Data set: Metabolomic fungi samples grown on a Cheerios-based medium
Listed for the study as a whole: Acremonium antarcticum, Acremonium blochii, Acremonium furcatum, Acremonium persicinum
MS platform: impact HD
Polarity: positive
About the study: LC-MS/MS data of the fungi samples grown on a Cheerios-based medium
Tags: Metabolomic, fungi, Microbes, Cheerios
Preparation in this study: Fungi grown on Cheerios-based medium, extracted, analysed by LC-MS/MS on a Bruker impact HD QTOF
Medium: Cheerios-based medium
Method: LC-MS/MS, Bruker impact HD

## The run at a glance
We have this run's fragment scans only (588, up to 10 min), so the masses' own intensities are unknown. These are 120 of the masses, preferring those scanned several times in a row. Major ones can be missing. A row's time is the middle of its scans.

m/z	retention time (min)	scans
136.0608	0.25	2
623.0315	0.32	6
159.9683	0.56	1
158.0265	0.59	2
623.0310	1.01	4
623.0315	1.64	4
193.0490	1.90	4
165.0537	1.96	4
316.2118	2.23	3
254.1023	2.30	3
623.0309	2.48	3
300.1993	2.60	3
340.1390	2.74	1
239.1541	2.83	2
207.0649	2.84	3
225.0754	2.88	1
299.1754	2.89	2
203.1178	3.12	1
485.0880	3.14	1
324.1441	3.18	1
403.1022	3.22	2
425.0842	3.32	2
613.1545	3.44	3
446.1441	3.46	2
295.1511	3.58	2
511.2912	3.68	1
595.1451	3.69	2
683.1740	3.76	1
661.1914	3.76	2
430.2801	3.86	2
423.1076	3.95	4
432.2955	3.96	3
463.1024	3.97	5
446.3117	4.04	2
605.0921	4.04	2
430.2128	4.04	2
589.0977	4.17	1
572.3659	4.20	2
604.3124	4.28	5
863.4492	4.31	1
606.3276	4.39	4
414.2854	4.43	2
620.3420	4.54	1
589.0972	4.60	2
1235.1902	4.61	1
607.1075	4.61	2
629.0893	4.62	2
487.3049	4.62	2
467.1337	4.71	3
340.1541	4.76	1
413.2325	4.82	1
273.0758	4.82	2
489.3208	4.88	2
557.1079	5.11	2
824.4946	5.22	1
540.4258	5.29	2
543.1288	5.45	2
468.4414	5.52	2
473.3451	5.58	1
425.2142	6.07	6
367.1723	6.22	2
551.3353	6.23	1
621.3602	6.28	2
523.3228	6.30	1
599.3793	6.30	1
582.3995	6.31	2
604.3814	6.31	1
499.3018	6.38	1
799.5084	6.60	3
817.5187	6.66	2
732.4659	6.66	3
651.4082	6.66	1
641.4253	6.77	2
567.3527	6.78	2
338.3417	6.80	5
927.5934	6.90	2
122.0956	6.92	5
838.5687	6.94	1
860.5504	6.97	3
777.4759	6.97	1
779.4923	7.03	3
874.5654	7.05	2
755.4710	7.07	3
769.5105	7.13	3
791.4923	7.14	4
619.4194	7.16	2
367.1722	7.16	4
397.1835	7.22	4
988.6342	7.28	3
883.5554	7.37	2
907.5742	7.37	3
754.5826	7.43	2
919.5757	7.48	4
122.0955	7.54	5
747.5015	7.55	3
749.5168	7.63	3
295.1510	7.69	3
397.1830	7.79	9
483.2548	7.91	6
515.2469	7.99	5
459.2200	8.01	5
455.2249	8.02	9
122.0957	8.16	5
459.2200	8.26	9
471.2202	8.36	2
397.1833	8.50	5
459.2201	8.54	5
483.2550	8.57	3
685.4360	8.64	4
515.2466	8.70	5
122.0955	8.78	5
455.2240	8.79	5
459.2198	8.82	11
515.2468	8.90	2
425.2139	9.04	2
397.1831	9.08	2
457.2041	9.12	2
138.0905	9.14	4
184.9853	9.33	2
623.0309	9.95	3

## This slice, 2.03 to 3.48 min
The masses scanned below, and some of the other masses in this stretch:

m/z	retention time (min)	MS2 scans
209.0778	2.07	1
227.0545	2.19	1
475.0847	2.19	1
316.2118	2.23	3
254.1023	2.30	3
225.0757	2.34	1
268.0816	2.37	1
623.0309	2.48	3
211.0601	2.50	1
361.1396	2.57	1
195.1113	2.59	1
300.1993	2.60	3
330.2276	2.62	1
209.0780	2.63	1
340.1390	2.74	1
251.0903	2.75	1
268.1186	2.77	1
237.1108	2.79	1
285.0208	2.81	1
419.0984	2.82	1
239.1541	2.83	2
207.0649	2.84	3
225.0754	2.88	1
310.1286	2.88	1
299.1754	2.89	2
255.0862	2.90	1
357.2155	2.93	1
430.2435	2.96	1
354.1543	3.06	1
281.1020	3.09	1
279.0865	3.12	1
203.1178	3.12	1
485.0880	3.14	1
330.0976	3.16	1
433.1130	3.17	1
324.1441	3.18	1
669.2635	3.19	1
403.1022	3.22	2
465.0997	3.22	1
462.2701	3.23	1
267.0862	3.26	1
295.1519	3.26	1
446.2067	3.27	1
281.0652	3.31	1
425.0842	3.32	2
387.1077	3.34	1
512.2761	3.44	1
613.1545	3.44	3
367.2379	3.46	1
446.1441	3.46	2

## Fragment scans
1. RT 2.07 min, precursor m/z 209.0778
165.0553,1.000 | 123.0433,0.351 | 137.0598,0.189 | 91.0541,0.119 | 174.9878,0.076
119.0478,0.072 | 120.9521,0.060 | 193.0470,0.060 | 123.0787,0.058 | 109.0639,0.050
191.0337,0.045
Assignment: Formula: undetermined. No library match.

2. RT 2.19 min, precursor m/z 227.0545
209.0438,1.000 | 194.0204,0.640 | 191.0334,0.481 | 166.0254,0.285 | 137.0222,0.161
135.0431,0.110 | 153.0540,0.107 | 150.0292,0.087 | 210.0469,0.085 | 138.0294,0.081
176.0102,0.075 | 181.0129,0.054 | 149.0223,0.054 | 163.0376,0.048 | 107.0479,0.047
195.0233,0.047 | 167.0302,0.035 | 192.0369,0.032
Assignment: Likely formula C10H10O6 ([M+H]+, ion C10H11O6+). Estimated probability 0.99.
Assigned peaks: m/z 209.0438 C10H9O5+ | m/z 194.0204 C9H6O5+• | m/z 191.0334 C10H7O4+ | m/z 181.0129 C8H5O5+ | m/z 166.0254 C8H6O4+• | m/z 163.0376 C9H7O3+ | m/z 153.0540 C8H9O3+ | m/z 149.0223 C8H5O3+ | m/z 137.0222 C7H5O3+ | m/z 135.0431 C8H7O2+ | m/z 107.0479 C7H7O+

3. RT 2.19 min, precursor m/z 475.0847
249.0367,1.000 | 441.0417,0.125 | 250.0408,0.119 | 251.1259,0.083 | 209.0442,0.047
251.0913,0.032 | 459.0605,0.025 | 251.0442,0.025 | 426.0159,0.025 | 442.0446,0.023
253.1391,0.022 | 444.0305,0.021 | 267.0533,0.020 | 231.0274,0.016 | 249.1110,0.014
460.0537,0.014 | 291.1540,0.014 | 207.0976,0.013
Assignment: Comes out with scan 2, and together they fit one molecule, C10H10O6, as [M+H]+ there and [2M+Na]+ here. Without that clue: Candidate ion formulas, none certain: C18H23N2O9S2+ 0.10. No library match.

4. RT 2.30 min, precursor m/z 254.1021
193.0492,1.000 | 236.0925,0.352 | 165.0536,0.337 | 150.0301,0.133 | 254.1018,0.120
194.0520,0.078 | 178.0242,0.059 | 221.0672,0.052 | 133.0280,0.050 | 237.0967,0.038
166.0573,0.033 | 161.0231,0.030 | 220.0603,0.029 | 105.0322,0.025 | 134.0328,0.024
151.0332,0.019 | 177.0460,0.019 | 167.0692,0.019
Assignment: Ion formula C12H16NO5+; adduct and structure open. Estimated probability 0.94.
Assigned peaks: m/z 254.1018 C12H16NO5+ (precursor) | m/z 193.0492 C10H9O4+ | m/z 165.0536 C9H9O3+ | m/z 150.0301 C8H6O3+• | m/z 133.0280 C8H5O2+

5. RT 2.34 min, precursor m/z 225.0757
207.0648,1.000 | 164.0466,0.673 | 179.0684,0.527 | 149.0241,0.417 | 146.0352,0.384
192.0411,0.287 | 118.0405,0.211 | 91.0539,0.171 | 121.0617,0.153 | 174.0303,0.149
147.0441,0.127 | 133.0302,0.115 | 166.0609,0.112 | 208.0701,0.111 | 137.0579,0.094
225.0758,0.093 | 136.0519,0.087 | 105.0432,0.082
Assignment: Ion formula C11H13O5+; adduct and structure open. Estimated probability 1.00.
Assigned peaks: m/z 225.0758 C11H13O5+ (precursor) | m/z 207.0648 C11H11O4+ | m/z 192.0411 C10H8O4+• | m/z 174.0303 C10H6O3+• | m/z 166.0609 C9H10O3+• | m/z 164.0466 C9H8O3+• | m/z 147.0441 C9H7O2+ | m/z 146.0352 C9H6O2+• | m/z 118.0405 C8H6O+• | m/z 91.0539 C7H7+

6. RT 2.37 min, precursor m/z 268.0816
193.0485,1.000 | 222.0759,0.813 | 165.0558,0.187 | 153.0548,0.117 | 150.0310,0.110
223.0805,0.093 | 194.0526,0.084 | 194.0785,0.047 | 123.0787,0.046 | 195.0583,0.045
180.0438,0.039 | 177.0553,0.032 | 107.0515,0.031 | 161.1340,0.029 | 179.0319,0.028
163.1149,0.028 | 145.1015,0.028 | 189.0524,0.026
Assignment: Ion formula C12H14NO6+; adduct and structure open. Estimated probability 0.95. Likely class: Carboxylic acids and derivatives.
Assigned peaks: m/z 222.0759 C11H12NO4+ | m/z 193.0485 C10H9O4+ | m/z 153.0548 C8H9O3+ | m/z 150.0310 C8H6O3+•

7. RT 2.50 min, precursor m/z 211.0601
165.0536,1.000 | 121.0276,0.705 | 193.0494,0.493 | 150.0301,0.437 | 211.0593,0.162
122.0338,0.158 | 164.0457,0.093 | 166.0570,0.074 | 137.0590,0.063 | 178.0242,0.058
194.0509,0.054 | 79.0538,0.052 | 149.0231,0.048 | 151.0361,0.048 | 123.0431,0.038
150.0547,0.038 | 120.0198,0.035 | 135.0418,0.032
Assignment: Likely formula C10H10O5 ([M+H]+, ion C10H11O5+). Estimated probability 0.98.
Assigned peaks: m/z 211.0593 C10H11O5+ (precursor) | m/z 193.0494 C10H9O4+ | m/z 165.0536 C9H9O3+ | m/z 150.0301 C8H6O3+• | m/z 149.0231 C8H5O3+ | m/z 121.0276 C7H5O2+ | m/z 79.0538 C6H7+

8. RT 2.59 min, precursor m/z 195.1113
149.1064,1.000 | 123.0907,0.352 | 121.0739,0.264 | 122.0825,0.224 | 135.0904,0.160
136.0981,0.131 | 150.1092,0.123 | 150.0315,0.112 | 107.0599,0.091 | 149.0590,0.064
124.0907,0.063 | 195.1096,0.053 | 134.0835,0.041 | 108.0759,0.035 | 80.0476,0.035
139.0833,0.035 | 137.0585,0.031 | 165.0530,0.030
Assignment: Likely formula C10H14N2O2 ([M+H]+, ion C10H15N2O2+). Estimated probability 0.94. Likely class: Diazines.
Structure candidates for C10H14N2O2 [M+H]+, most likely first: 4-(5,6-dimethylpyrazin-2-yl)butanoic acid, Cc1ncc(CCCC(=O)O)nc1C, p=0.10 | Cc1cnc(C)c(CCCC(=O)O)n1 (in silico), p=0.07 | Cc1cnc(CCCC(=O)O)c(C)n1 (in silico), p=0.04 | none of these, p=0.79
Assigned peaks: m/z 195.1096 C10H15N2O2+ (precursor) | m/z 149.1064 C9H13N2+ | m/z 149.0590 C9H9O2+ | m/z 136.0981 C8H12N2+• | m/z 135.0904 C8H11N2+ | m/z 123.0907 C7H11N2+ | m/z 122.0825 C7H10N2+• | m/z 107.0599 C6H7N2+

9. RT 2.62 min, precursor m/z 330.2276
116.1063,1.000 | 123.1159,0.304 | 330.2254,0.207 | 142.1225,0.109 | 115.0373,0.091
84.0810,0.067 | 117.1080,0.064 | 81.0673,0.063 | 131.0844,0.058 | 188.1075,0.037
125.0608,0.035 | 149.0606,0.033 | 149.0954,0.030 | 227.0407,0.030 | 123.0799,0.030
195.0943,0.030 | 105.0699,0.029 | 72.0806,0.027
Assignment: Likely formula C17H31NO5 ([M+H]+, ion C17H32NO5+). Estimated probability 0.93. Likely class: Fatty Acyls.
Structure candidates for C17H31NO5 [M+H]+, most likely first: COCCN1C(C)(C)CC(OC(=O)CCCC(=O)O)CC1(C)C (in silico), p=0.09 | COCCN1C(C)(C)CC(OC(=O)CCC(=O)OC)CC1(C)C (in silico), p=0.06 | none of these, p=0.85
Assigned peaks: m/z 330.2254 C17H32NO5+ (precursor) | m/z 142.1225 C8H16NO+ | m/z 131.0844 C10H11+ | m/z 123.1159 C9H15+ | m/z 116.1063 C6H14NO+ | m/z 84.0810 C5H10N+

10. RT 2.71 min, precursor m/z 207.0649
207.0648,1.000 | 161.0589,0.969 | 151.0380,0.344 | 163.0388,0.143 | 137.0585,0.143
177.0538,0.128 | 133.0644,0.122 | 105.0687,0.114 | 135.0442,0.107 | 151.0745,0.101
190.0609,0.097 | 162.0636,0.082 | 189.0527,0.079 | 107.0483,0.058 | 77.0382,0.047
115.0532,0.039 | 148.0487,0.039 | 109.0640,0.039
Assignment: Ion formula C11H11O4+; adduct and structure open. Estimated probability 1.00.
Assigned peaks: m/z 207.0648 C11H11O4+ (precursor) | m/z 189.0527 C11H9O3+ | m/z 177.0538 C10H9O3+ | m/z 163.0388 C9H7O3+ | m/z 161.0589 C10H9O2+ | m/z 151.0745 C9H11O2+ | m/z 151.0380 C8H7O3+ | m/z 135.0442 C8H7O2+ | m/z 133.0644 C9H9O+ | m/z 115.0532 C9H7+ | m/z 107.0483 C7H7O+ | m/z 105.0687 C8H9+ | m/z 77.0382 C6H5+

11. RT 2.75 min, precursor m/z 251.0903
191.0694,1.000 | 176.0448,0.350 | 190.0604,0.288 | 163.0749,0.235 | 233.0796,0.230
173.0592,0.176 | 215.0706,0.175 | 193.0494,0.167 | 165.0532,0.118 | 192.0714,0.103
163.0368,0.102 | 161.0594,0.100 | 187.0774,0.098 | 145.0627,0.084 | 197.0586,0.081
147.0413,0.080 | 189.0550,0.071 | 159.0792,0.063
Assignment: Likely formula C13H14O5 ([M+H]+, ion C13H15O5+). Estimated probability 0.95.
Structure candidates for C13H14O5 [M+H]+, most likely first: CC(=O)CC1(O)CC(=O)c2c(O)cc(O)cc2C1, p=0.12 | CC(=O)C1c2cc(O)cc(O)c2C(=O)CC1(C)O, p=0.06 | 6,7-dimethoxy-3-(2-oxopropyl)-3H-2-benzofuran-1-one, COc1ccc2c(c1OC)C(=O)OC2CC(C)=O, p=0.04 | none of these, p=0.78
Assigned peaks: m/z 233.0796 C13H13O4+ | m/z 197.0586 C13H9O2+ | m/z 193.0494 C10H9O4+ | m/z 191.0694 C11H11O3+ | m/z 173.0592 C11H9O2+ | m/z 165.0532 C9H9O3+ | m/z 163.0749 C10H11O2+ | m/z 161.0594 C10H9O2+ | m/z 159.0792 C11H11O+

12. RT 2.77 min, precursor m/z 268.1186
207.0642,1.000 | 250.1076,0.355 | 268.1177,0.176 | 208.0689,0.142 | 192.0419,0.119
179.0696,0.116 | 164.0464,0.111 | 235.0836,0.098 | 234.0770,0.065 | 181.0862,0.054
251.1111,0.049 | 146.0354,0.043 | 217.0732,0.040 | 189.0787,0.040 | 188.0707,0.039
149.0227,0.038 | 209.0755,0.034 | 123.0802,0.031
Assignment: Ion formula C13H18NO5+; adduct and structure open. Estimated probability 0.95.
Assigned peaks: m/z 268.1177 C13H18NO5+ (precursor) | m/z 250.1076 C13H16NO4+ | m/z 207.0642 C11H11O4+ | m/z 179.0696 C10H11O3+ | m/z 164.0464 C9H8O3+•

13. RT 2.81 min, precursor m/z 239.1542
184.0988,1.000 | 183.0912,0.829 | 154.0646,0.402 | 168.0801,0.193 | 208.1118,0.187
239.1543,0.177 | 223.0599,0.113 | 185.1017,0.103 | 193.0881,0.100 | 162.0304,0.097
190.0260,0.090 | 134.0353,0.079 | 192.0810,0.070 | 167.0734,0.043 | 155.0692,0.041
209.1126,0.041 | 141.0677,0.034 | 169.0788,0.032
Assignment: Ion formula C16H19N2+; adduct and structure open. Estimated probability 1.00.
Assigned peaks: m/z 239.1543 C16H19N2+ (precursor) | m/z 208.1118 C15H14N+ | m/z 193.0881 C14H11N+• | m/z 184.0988 C12H12N2+• | m/z 183.0912 C12H11N2+ | m/z 168.0801 C12H10N+ | m/z 154.0646 C11H8N+

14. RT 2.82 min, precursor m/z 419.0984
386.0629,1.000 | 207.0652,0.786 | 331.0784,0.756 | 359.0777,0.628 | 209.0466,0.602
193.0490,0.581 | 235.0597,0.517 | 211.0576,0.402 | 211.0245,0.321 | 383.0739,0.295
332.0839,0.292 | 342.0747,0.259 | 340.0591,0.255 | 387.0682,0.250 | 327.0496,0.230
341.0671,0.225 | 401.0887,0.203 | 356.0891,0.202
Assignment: Best ion formula, uncertain: C20H19O10+. A better scan would help confirm this. Estimated probability 0.78.
Assigned peaks: m/z 386.0629 C19H14O9+• | m/z 383.0739 C20H15O8+ | m/z 356.0891 C19H16O7+• | m/z 331.0784 C17H15O7+ | m/z 327.0496 C17H11O7+ | m/z 235.0597 C12H11O5+ | m/z 207.0652 C11H11O4+ | m/z 193.0490 C10H9O4+

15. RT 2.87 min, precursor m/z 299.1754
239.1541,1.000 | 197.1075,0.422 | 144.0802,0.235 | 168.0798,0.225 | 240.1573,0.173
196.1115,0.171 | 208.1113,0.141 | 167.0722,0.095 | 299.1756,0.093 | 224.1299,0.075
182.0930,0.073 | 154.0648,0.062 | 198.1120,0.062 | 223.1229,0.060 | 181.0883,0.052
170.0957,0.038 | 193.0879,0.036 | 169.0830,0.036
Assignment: [M+H]+ of C18H22N2O2. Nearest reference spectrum Roquefortine A, CC(=O)OC1C(C)CN(C)C2Cc3c[nH]c4cccc(c34)C12; the fit is partial, so an isomer is as likely. (Alkaloids and derivatives / Ergoline and derivatives).
Assigned peaks: m/z 299.1756 C18H23N2O2+ (precursor) | m/z 239.1541 C16H19N2+ | m/z 223.1229 C15H15N2+ | m/z 208.1113 C15H14N+ | m/z 197.1075 C13H13N2+ | m/z 196.1115 C14H14N+ | m/z 170.0957 C12H12N+ | m/z 168.0798 C12H10N+ | m/z 154.0648 C11H8N+ | m/z 144.0802 C10H10N+

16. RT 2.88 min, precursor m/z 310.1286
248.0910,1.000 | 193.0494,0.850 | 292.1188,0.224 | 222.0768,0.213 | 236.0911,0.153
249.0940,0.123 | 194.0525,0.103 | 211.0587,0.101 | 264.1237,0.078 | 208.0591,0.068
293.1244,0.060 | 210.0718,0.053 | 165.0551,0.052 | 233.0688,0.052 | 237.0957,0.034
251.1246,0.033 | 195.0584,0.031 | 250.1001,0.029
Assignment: Likely formula C15H19NO6 ([M+H]+, ion C15H20NO6+). Estimated probability 0.75.
Assigned peaks: m/z 248.0910 C13H14NO4+ | m/z 236.0911 C12H14NO4+ | m/z 211.0587 C10H11O5+ | m/z 208.0591 C10H10NO4+ | m/z 193.0494 C10H9O4+

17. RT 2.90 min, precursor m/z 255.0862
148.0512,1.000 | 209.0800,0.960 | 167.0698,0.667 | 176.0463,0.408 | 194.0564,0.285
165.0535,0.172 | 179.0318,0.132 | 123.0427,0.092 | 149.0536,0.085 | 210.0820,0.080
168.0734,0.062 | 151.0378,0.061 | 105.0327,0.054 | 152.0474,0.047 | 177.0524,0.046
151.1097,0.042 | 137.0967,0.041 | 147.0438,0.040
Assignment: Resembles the [M+H]+ spectrum of 2-(2-acetyl-3-hydroxy-5-methoxyphenyl)acetic acid (COc1cc(O)c(C(C)=O)c(CC(=O)O)c1, m/z 225.0757); the precursor differs by +CH2O. Likely C12H14O6, observed as [M+H]+. The scaffold is a hypothesis.
Assigned peaks: m/z 194.0564 C10H10O4+• | m/z 167.0698 C9H11O3+ | m/z 165.0535 C9H9O3+ | m/z 151.0378 C8H7O3+ | m/z 148.0512 C9H8O2+• | m/z 147.0438 C9H7O2+

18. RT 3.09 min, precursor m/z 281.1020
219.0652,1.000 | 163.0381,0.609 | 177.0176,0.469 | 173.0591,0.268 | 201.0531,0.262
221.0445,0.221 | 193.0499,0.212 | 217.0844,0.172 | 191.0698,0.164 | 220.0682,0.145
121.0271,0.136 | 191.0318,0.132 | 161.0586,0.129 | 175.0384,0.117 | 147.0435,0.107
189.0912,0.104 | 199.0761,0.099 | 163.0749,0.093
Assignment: Likely formula C14H16O6 ([M+H]+, ion C14H17O6+). A better scan would help confirm this. Estimated probability 0.76.
Structure candidates for C14H16O6 [M+H]+, most likely first: Talarodioxadione, CC1Cc2cc(O)cc(O)c2C(=O)OC(C)CC(=O)O1, p=0.23 | C=C(C)C(=O)OC12CC3CC(C1)OC(=O)C(C2)C(=O)O3, p=0.03 | none of these, p=0.74
Assigned peaks: m/z 221.0445 C11H9O5+ | m/z 219.0652 C12H11O4+ | m/z 217.0844 C13H13O3+ | m/z 201.0531 C12H9O3+ | m/z 191.0698 C11H11O3+ | m/z 189.0912 C12H13O2+ | m/z 177.0176 C9H5O4+ | m/z 175.0384 C10H7O3+ | m/z 173.0591 C11H9O2+ | m/z 163.0749 C10H11O2+ | m/z 163.0381 C9H7O3+ | m/z 161.0586 C10H9O2+ | m/z 147.0435 C9H7O2+ | m/z 121.0271 C7H5O2+

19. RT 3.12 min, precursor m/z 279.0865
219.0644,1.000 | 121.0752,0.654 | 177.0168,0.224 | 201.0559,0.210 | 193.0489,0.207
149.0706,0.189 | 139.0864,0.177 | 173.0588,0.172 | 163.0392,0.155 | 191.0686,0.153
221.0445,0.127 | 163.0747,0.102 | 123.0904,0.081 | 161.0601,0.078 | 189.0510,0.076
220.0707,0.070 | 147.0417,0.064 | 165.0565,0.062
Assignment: Likely formula C14H14O6 ([M+H]+, ion C14H15O6+). A better scan would help confirm this. Estimated probability 0.88.
Assigned peaks: m/z 221.0445 C11H9O5+ | m/z 219.0644 C12H11O4+ | m/z 193.0489 C10H9O4+ | m/z 191.0686 C11H11O3+ | m/z 177.0168 C9H5O4+ | m/z 173.0588 C11H9O2+ | m/z 163.0747 C10H11O2+

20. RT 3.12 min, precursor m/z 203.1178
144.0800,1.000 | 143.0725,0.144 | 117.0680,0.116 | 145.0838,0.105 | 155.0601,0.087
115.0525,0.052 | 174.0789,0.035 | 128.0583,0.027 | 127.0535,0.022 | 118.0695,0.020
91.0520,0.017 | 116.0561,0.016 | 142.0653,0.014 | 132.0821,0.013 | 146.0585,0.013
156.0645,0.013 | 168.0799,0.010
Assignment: Level 2: N-Acetyltryptamine | C12H14N2O | [M+H]+ | CC(=O)NCCc1c[nH]c2ccccc12. Class: Organoheterocyclic compounds / Indoles and derivatives.
Assigned peaks: m/z 155.0601 C10H7N2+ | m/z 146.0585 C9H8NO+ | m/z 144.0800 C10H10N+ | m/z 143.0725 C10H9N+• | m/z 142.0653 C10H8N+ | m/z 127.0535 C10H7+

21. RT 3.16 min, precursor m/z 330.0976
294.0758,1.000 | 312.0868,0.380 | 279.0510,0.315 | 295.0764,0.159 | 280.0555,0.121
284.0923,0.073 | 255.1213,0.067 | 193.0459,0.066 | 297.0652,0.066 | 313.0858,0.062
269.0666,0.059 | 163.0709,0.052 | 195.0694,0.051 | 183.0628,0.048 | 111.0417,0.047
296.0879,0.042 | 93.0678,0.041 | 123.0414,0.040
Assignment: Ion formula C17H16NO6+; adduct and structure open. Estimated probability 0.96.
Assigned peaks: m/z 312.0868 C17H14NO5+ | m/z 294.0758 C17H12NO4+ | m/z 279.0510 C16H9NO4+•

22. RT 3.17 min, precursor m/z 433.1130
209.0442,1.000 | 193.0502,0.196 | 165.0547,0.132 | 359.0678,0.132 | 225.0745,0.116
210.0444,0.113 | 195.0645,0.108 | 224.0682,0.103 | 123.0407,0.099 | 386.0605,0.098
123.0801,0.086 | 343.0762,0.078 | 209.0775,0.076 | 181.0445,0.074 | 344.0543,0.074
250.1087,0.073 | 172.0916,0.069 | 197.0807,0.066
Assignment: Best ion formula, uncertain: C21H21O10+. A better scan would help confirm this. Estimated probability 0.74.
Assigned peaks: m/z 225.0745 C11H13O5+ | m/z 209.0442 C10H9O5+ | m/z 197.0807 C10H13O4+ | m/z 195.0645 C10H11O4+ | m/z 165.0547 C9H9O3+ | m/z 123.0801 C8H11O+

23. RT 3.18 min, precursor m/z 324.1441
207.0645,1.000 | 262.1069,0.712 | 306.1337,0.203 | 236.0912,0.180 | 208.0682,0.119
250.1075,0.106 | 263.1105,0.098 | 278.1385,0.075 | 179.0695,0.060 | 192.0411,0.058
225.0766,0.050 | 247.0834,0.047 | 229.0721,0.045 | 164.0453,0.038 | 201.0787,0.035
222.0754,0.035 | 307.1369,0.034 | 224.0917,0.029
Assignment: Likely formula C16H21NO6 ([M+H]+, ion C16H22NO6+). Estimated probability 0.73.
Assigned peaks: m/z 306.1337 C16H20NO5+ | m/z 278.1385 C15H20NO4+ | m/z 262.1069 C14H16NO4+ | m/z 250.1075 C13H16NO4+ | m/z 236.0912 C12H14NO4+ | m/z 207.0645 C11H11O4+ | m/z 179.0695 C10H11O3+

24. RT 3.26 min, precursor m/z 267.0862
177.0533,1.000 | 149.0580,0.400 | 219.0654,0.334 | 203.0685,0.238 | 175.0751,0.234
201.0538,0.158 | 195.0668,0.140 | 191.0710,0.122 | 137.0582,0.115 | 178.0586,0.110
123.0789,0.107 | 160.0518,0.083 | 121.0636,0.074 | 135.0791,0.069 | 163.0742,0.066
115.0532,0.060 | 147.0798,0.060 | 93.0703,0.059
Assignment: Likely formula C13H14O6 ([M+H]+, ion C13H15O6+). Estimated probability 0.73.
Structure candidates for C13H14O6 [M+H]+, most likely first: Lunatinin B, Cc1c(O)cc2cc(CC(O)CO)oc(=O)c2c1O, p=0.20 | Pestalasin D, COc1cc(O)c2oc(=O)c(CC(O)CO)cc2c1, p=0.15 | Diaportinol, COc1cc(O)c2c(=O)oc(CC(O)CO)cc2c1, p=0.14 | none of these, p=0.51
Assigned peaks: m/z 219.0654 C12H11O4+ | m/z 203.0685 C12H11O3+ | m/z 201.0538 C12H9O3+ | m/z 177.0533 C10H9O3+ | m/z 175.0751 C11H11O2+ | m/z 163.0742 C10H11O2+ | m/z 147.0798 C10H11O+ | m/z 135.0791 C9H11O+ | m/z 123.0789 C8H11O+ | m/z 121.0636 C8H9O+ | m/z 115.0532 C9H7+ | m/z 93.0703 C7H9+

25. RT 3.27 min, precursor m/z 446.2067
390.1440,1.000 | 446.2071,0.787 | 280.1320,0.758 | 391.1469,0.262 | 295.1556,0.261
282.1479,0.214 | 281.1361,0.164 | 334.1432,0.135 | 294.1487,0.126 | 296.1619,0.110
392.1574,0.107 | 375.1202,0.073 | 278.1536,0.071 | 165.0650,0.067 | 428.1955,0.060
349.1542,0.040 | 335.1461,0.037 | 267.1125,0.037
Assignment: Best ion formula, uncertain: C26H28N3O4+. Estimated probability 0.65.
Assigned peaks: m/z 446.2071 C26H28N3O4+ (precursor) | m/z 428.1955 C26H26N3O3+ | m/z 392.1574 C22H22N3O4+ | m/z 390.1440 C22H20N3O4+ | m/z 349.1542 C21H21N2O3+ | m/z 334.1432 C21H20NO3+ | m/z 295.1556 C19H21NO2+• | m/z 294.1487 C19H20NO2+ | m/z 282.1479 C18H20NO2+ | m/z 280.1320 C18H18NO2+ | m/z 278.1536 C19H20NO+ | m/z 165.0650 C8H9N2O2+

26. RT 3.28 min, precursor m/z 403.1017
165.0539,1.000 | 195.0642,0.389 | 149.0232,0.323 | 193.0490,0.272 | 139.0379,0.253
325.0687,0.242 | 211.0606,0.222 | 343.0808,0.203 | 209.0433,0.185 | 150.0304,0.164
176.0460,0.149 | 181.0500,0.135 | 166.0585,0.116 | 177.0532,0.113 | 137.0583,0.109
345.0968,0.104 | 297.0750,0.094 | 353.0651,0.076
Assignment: Likely formula C20H18O9 ([M+H]+, ion C20H19O9+). Estimated probability 0.93.
Assigned peaks: m/z 353.0651 C19H13O7+ | m/z 345.0968 C18H17O7+ | m/z 343.0808 C18H15O7+ | m/z 325.0687 C18H13O6+ | m/z 297.0750 C17H13O5+ | m/z 209.0433 C10H9O5+ | m/z 195.0642 C10H11O4+ | m/z 193.0490 C10H9O4+ | m/z 177.0532 C10H9O3+ | m/z 176.0460 C10H8O3+• | m/z 165.0539 C9H9O3+ | m/z 150.0304 C8H6O3+• | m/z 149.0232 C8H5O3+ | m/z 139.0379 C7H7O3+

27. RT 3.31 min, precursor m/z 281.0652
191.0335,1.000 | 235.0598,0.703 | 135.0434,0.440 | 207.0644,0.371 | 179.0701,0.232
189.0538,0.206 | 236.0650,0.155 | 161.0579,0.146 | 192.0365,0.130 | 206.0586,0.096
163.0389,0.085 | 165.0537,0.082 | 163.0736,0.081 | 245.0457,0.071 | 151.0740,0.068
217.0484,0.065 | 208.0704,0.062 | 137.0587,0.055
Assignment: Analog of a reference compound (COc1cc(OC)c2c(=O)oc(CC(O)C(=O)O)cc2c1); mass difference -14.0157, -CH2. Formula C13H12O7, [M+H]+. Most simply one CH2 fewer (demethylated form or lower homolog), position undetermined. The formula is firmer than the structure.
Assigned peaks: m/z 235.0598 C12H11O5+ | m/z 217.0484 C12H9O4+ | m/z 207.0644 C11H11O4+ | m/z 191.0335 C10H7O4+ | m/z 189.0538 C11H9O3+ | m/z 179.0701 C10H11O3+ | m/z 165.0537 C9H9O3+ | m/z 163.0389 C9H7O3+ | m/z 151.0740 C9H11O2+ | m/z 135.0434 C8H7O2+

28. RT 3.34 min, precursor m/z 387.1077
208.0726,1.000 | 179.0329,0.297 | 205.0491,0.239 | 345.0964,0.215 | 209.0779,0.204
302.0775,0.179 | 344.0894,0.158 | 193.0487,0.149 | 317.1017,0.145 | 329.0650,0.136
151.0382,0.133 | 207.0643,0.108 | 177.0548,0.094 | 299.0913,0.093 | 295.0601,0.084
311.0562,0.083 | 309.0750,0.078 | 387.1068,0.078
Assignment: Likely formula C20H18O8 ([M+H]+, ion C20H19O8+). Estimated probability 0.92.
Structure candidates for C20H18O8 [M+H]+, most likely first: Penicanesone A, COc1cc2c(c(O)c1O)C1(C)Oc3c(O)c(OC)cc(C=O)c3C1(C)C2=O, p=0.09 | COc1c(C)c(-c2cc3c(C=O)c(C)c(O)c(O)c3o2)c(C=O)c(O)c1OC, p=0.04 | Nemanolone G, CC(=O)Cc1cc2c(c(O)c1O)OC1(C)Cc3ccc(O)c(O)c(=O)c3C2O1, p=0.04 | none of these, p=0.83
Assigned peaks: m/z 387.1068 C20H19O8+ (precursor) | m/z 345.0964 C18H17O7+ | m/z 329.0650 C17H13O7+ | m/z 317.1017 C17H17O6+ | m/z 309.0750 C18H13O5+ | m/z 302.0775 C16H14O6+• | m/z 299.0913 C17H15O5+ | m/z 295.0601 C17H11O5+ | m/z 208.0726 C11H12O4+• | m/z 207.0643 C11H11O4+ | m/z 205.0491 C11H9O4+ | m/z 193.0487 C10H9O4+ | m/z 179.0329 C9H7O4+ | m/z 151.0382 C8H7O3+

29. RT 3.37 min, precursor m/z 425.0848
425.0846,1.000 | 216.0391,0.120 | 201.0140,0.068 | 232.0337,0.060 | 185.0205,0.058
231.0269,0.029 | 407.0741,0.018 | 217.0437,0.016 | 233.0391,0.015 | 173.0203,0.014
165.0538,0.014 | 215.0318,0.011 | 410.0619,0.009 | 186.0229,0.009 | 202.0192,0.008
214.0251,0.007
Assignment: Likely formula C20H18O9 ([M+Na]+, ion C20H18NaO9+). Estimated probability 0.97.
Assigned peaks: m/z 425.0846 C20H18NaO9+ (precursor) | m/z 407.0741 C20H16NaO8+ | m/z 232.0337 C10H9NaO5+• | m/z 231.0269 C12H7O5+ | m/z 216.0391 C10H9NaO4+• | m/z 215.0318 C12H7O4+ | m/z 201.0140 C9H6NaO4+ | m/z 185.0205 C9H6NaO3+ | m/z 173.0203 C8H6NaO3+ | m/z 165.0538 C9H9O3+

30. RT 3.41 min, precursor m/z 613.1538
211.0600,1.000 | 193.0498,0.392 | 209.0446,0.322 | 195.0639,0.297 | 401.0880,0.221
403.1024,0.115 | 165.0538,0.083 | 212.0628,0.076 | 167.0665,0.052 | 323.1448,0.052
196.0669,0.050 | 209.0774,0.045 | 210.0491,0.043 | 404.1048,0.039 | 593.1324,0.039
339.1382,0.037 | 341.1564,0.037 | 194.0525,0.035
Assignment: Best ion formula, uncertain: C30H29O14+. Estimated probability 0.69.
Assigned peaks: m/z 403.1024 C20H19O9+ | m/z 211.0600 C10H11O5+ | m/z 209.0446 C10H9O5+ | m/z 195.0639 C10H11O4+ | m/z 165.0538 C9H9O3+

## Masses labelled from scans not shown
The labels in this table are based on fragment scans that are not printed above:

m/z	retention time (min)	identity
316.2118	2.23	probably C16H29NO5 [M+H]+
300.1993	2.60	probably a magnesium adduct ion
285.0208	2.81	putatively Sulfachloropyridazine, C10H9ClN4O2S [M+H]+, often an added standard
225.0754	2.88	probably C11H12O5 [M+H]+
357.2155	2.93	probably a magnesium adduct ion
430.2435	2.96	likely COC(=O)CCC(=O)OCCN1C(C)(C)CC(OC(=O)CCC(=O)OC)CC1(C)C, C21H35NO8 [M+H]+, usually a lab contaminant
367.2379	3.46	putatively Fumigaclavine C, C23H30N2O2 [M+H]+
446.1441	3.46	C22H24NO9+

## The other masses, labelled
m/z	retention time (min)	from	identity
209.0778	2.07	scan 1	unknown
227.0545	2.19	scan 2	probably C10H10O6 [M+H]+
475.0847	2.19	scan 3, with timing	probably [2M+Na]+ of the molecule that gives 227.0545 (C10H10O6)
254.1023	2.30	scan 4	C12H16NO5+
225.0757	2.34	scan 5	C11H13O5+
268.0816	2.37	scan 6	C12H14NO6+
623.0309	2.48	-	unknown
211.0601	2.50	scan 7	probably C10H10O5 [M+H]+
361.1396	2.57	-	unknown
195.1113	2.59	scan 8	probably C10H14N2O2 [M+H]+
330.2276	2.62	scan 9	probably C17H31NO5 [M+H]+
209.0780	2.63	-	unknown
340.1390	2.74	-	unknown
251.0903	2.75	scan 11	probably C13H14O5 [M+H]+
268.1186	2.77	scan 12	C13H18NO5+
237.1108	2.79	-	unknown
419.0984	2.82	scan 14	tentatively C20H19O10+
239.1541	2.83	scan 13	C16H19N2+
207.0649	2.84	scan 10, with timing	probably [M+H-H2O]+ of the molecule that gives 225.0754 (C11H12O5)
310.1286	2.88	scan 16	probably C15H19NO6 [M+H]+
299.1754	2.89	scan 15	tentatively Roquefortine A or an isomer, C18H22N2O2 [M+H]+
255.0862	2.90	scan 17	probably C12H14O6 [M+H]+
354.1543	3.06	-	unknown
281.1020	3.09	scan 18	probably C14H16O6 [M+H]+
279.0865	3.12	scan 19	probably C14H14O6 [M+H]+
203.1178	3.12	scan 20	putatively N-Acetyltryptamine, C12H14N2O [M+H]+
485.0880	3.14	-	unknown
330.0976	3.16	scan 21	C17H16NO6+
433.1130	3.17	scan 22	tentatively C21H21O10+
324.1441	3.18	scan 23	probably C16H21NO6 [M+H]+
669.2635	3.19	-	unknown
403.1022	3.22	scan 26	probably C20H18O9 [M+H]+
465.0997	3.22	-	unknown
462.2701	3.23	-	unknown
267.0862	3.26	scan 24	probably C13H14O6 [M+H]+
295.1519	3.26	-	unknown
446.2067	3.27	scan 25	tentatively C26H28N3O4+
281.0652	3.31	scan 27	probably C13H12O7 [M+H]+
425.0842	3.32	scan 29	probably C20H18O9 [M+Na]+
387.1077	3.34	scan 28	probably C20H18O8 [M+H]+
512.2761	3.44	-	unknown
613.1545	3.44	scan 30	tentatively C30H29O14+

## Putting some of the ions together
- At 2.19 min, 2 masses probably come from one molecule, C10H10O6: 227.0545 [M+H]+ and 475.0847 [2M+Na]+.
- At 2.88 min, 2 masses probably come from one molecule, C11H12O5: 225.0754 [M+H]+ and 207.0649 [M+H-H2O]+.